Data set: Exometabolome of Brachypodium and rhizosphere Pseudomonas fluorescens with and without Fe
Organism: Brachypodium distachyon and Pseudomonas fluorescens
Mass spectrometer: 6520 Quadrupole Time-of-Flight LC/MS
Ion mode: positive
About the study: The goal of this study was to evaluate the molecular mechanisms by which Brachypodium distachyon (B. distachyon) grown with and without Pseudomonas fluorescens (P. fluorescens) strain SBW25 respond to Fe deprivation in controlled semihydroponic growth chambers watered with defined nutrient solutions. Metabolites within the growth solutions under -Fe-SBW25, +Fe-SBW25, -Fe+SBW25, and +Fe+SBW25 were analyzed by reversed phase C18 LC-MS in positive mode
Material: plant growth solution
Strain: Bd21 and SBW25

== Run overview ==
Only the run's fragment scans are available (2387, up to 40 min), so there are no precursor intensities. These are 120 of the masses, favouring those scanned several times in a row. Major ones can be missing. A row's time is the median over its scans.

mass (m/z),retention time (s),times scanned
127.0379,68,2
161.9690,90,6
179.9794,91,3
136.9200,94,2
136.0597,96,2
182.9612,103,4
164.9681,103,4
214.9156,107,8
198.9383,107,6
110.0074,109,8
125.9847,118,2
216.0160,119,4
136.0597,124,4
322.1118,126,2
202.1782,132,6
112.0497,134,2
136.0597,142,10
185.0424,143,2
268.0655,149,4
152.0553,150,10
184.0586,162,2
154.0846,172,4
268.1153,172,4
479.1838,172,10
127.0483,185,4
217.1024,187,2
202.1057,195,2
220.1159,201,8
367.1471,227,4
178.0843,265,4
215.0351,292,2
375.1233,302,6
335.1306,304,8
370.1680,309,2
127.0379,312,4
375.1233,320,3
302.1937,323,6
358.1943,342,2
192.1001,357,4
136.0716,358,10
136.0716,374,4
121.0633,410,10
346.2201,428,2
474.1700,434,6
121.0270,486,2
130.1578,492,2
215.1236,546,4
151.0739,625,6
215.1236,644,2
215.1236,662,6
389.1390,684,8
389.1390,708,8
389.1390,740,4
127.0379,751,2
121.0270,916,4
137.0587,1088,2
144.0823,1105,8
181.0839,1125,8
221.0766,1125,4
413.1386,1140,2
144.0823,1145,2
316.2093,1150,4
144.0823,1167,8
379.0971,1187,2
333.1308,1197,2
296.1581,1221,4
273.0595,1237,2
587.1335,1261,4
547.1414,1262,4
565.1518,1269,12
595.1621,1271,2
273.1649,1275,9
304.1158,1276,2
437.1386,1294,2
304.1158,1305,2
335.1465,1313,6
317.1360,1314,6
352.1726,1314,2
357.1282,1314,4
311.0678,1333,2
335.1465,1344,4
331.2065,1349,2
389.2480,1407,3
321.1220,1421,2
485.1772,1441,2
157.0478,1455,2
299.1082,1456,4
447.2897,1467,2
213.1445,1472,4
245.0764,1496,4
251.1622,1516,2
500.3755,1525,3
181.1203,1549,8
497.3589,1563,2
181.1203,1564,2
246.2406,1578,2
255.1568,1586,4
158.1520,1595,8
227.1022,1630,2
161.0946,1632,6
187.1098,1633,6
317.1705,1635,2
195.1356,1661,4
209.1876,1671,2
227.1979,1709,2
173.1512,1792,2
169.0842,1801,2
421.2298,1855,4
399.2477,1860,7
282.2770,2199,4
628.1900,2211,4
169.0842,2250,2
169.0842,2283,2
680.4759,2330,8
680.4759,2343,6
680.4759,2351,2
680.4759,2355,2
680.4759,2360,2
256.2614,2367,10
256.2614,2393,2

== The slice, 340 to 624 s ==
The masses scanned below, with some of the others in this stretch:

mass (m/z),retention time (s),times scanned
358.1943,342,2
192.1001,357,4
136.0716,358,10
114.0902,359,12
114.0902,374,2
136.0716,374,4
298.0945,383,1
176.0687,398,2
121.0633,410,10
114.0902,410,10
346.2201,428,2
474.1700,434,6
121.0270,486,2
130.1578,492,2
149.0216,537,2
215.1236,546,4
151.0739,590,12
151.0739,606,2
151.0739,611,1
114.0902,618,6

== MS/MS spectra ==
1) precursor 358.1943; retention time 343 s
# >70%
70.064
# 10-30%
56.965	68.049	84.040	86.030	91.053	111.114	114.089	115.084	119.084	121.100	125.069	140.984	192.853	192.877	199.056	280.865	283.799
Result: Best ion formula, uncertain: C16H28N3O6+. This scan alone may not settle the call.

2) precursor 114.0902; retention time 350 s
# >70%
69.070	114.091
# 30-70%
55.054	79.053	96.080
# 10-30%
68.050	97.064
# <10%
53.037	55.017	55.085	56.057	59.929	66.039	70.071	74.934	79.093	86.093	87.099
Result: Assigned ions: 96.080 C6H10N+, 79.053 C6H7+, 69.070 C5H9+, 55.054 C4H7+. Ion formula C6H12NO+; adduct and structure open. Estimated probability 1.00.

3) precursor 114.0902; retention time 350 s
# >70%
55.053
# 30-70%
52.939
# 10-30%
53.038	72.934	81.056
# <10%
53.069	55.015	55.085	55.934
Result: Likely formula C6H11NO ([M+H]+, ion C6H12NO+). Estimated probability 0.97.

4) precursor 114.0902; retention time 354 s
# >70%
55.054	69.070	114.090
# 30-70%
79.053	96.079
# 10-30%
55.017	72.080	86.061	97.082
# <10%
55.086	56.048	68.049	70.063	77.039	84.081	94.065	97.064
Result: Assigned ions: 96.079 C6H10N+, 69.070 C5H9+, 55.054 C4H7+. Ion formula C6H12NO+; adduct and structure open. Estimated probability 1.00.

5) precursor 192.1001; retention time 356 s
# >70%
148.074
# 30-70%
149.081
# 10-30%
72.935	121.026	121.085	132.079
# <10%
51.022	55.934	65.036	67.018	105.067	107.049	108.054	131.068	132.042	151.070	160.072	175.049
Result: Assigned ions: 148.074 C9H10NO+, 132.079 C9H10N+. Ion formula C11H14NO2+; adduct and structure open. Estimated probability 0.98.

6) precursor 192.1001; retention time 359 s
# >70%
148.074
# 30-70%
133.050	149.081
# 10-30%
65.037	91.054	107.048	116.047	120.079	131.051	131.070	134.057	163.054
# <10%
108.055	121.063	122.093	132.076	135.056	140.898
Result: Ion formula C11H14NO2+; adduct and structure open. Estimated probability 1.00.

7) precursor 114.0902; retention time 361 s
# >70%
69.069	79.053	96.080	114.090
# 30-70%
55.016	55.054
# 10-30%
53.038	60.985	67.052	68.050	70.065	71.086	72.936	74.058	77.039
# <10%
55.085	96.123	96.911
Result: Ion formula C6H12NO+; adduct and structure open. Estimated probability 1.00.

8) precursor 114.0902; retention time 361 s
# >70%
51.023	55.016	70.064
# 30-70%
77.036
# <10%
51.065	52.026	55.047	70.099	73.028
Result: Likely formula C6H11NO ([M+H]+, ion C6H12NO+). Estimated probability 0.99.
Possible structures for C6H11NO [M+H]+ (probability): 2,4,5-trimethyl-2,5-dihydro-1,3-oxazole, CC1=NC(C)OC1C, p=0.13 | 5,6-dimethyl-3,6-dihydro-2H-oxazine, CC1=CCNOC1C, p=0.03 | not listed, p=0.84

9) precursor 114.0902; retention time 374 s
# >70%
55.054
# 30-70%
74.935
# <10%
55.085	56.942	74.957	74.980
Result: Ion formula C6H12NO+; adduct and structure open. Estimated probability 0.95.

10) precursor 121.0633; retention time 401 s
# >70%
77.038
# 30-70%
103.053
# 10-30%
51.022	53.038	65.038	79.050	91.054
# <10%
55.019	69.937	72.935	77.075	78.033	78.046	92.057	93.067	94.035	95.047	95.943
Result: Assigned ions: 103.053 C8H7+, 91.054 C7H7+, 77.038 C6H5+, 65.038 C5H5+, 53.038 C4H5+, 51.022 C4H3+. Ion formula C8H9O+; adduct and structure open. Estimated probability 1.00.

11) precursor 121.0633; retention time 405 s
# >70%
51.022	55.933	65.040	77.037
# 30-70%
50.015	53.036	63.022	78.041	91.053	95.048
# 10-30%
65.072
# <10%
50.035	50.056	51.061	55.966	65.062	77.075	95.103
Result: Ion formula C8H9O+; adduct and structure open. Estimated probability 0.91.

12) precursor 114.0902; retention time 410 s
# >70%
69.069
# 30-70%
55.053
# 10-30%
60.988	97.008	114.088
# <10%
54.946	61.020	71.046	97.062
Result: Peaks explained: 69.069 C5H9+, 55.053 C4H7+. Ion formula C6H12NO+; adduct and structure open. Estimated probability 0.99.

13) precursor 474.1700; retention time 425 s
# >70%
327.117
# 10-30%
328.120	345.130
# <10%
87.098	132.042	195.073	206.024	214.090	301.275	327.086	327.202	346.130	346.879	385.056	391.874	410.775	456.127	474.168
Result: Likely formula C20H23N7O7 ([M+H]+, ion C20H24N7O7+). Estimated probability 0.91.
Possible structures for C20H23N7O7 [M+H]+ (probability): Folinic acid, Nc1nc(=O)c2c([nH]1)NCC(CNc1ccc(C(=O)NC(CCC(=O)O)C(=O)O)cc1)N2C=O, p=0.44 | CN1C(=O)c2nc(N)nc(=O)n2CC1CNc1ccc(C(=O)NC(CCC(=O)O)C(=O)O)cc1, p=0.13 | Nc1nc(O)c2c(n1)NC(CNc1ccc(C(=O)NC(CCC(=O)O)C(=O)O)cc1)CN2C=O, p=0.12 | 10-Formyltetrahydrofolate, Nc1nc2c(c(=O)[nH]1)NC(CN(C=O)c1ccc(C(=O)NC(CCC(=O)O)C(=O)O)cc1)CN2, p=0.07 | not listed, p=0.24

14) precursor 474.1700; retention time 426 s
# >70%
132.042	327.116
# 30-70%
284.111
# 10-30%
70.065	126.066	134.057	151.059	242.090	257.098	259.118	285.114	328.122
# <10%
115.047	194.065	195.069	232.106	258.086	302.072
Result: Likely formula C20H23N7O7 ([M+H]+, ion C20H24N7O7+). Estimated probability 0.96. Class: Carboxylic acids and derivatives.
Possible structures for C20H23N7O7 [M+H]+ (probability): CN1C(=O)c2nc(N)nc(=O)n2CC1CNc1ccc(C(=O)NC(CCC(=O)O)C(=O)O)cc1, p=0.26 | Folinic acid, Nc1nc(=O)c2c([nH]1)NCC(CNc1ccc(C(=O)NC(CCC(=O)O)C(=O)O)cc1)N2C=O, p=0.21 | not listed, p=0.53

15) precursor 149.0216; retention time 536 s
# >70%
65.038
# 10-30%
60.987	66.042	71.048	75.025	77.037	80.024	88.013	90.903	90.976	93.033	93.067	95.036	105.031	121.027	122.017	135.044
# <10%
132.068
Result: Assigned ions: 93.033 C6H5O+, 77.037 C6H5+, 65.038 C5H5+. Ion formula C8H5O3+; adduct and structure open. Estimated probability 0.97.

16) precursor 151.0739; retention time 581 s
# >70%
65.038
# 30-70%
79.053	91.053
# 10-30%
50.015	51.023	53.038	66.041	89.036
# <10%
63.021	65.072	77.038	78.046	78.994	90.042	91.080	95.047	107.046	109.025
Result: Ion formula C9H11O2+; adduct and structure open. Estimated probability 0.94.

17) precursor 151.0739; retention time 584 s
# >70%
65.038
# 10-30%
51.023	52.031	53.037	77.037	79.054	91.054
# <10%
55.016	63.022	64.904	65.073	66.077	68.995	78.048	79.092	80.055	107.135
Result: Assigned product ions: 91.054 C7H7+, 79.054 C6H7+, 65.038 C5H5+, 51.023 C4H3+. Ion formula C9H11O2+; adduct and structure open. Estimated probability 0.94.

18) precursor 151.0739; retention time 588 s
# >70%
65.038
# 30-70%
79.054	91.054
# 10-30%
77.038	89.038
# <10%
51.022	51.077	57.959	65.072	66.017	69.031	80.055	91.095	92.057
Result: Ion formula C9H11O2+; adduct and structure open. Estimated probability 0.94.

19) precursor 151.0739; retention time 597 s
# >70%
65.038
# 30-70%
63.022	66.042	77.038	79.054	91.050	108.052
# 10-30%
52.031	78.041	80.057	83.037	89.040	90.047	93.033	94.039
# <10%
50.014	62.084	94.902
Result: Likely formula C9H10O2 ([M+H]+, ion C9H11O2+). Estimated probability 0.93.
Possible structures for C9H10O2 [M+H]+ (probability): Acetoanisole, COc1ccc(C(C)=O)cc1, p=0.19 | not listed, p=0.81

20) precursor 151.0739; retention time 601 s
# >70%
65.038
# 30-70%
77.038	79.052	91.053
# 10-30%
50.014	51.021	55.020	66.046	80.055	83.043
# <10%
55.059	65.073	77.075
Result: Ion formula C9H11O2+; adduct and structure open. Estimated probability 0.94.

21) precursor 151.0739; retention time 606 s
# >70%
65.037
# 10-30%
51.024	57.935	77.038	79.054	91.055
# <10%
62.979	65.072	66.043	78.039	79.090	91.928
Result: Ion formula C9H11O2+; adduct and structure open. Estimated probability 0.94.

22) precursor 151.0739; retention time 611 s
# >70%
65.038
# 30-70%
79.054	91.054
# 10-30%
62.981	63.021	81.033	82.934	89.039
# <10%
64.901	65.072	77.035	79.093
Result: Ion formula C9H11O2+; adduct and structure open. Estimated probability 0.94.

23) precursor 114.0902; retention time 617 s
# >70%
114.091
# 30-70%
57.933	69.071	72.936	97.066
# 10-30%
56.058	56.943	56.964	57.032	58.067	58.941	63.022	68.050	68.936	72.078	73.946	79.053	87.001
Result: Losses from the precursor: H2O + NH3 to 79.053, C2H6O to 68.050. Likely formula C6H11NO ([M+H]+, ion C6H12NO+). Some main peaks are unassigned, so the spectrum may be mixed.

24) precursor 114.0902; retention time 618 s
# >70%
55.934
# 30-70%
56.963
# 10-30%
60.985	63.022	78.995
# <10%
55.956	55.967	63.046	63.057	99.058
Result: Reads as inorganic or metal-containing ion. Estimated probability 0.80.

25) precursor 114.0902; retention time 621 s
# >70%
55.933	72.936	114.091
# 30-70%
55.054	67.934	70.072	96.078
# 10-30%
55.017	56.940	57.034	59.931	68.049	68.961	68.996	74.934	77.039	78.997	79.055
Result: Losses from the precursor: C2H6O to 68.049, C3H9N to 55.017. Likely formula C6H11NO ([M+H]+, ion C6H12NO+). Some main peaks are unassigned, so the spectrum may be mixed.

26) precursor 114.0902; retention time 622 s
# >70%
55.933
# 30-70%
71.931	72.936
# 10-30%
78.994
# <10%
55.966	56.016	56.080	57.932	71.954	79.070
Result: Reads as inorganic or metal-containing ion. Estimated probability 0.80.

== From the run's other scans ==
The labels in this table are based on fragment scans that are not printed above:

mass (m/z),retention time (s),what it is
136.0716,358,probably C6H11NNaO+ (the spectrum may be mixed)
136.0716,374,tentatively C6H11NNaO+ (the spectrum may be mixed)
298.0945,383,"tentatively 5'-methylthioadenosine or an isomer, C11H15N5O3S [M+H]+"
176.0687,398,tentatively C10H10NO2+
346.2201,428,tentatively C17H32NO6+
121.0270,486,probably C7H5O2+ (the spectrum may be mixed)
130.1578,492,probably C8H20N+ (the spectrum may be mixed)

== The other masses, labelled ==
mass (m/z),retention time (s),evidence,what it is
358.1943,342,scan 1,tentatively C16H28N3O6+
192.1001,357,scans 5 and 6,C11H14NO2+
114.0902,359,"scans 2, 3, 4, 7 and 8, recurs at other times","probably C6H11NO [M+H]+ (perhaps background, or a peak's tail)"
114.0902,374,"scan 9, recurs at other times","C6H12NO+ (perhaps background, or a peak's tail)"
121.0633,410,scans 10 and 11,C8H9O+
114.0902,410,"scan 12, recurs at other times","C6H12NO+ (perhaps background, or a peak's tail)"
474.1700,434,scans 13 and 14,probably C20H23N7O7 [M+H]+
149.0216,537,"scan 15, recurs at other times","C8H5O3+ (perhaps background, or a peak's tail)"
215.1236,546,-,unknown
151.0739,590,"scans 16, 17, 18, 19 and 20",probably C9H10O2 [M+H]+
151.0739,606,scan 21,C9H11O2+
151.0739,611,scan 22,C9H11O2+
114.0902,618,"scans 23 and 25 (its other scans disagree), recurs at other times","probably C6H11NO [M+H]+ (the spectrum may be mixed) (perhaps background, or a peak's tail)"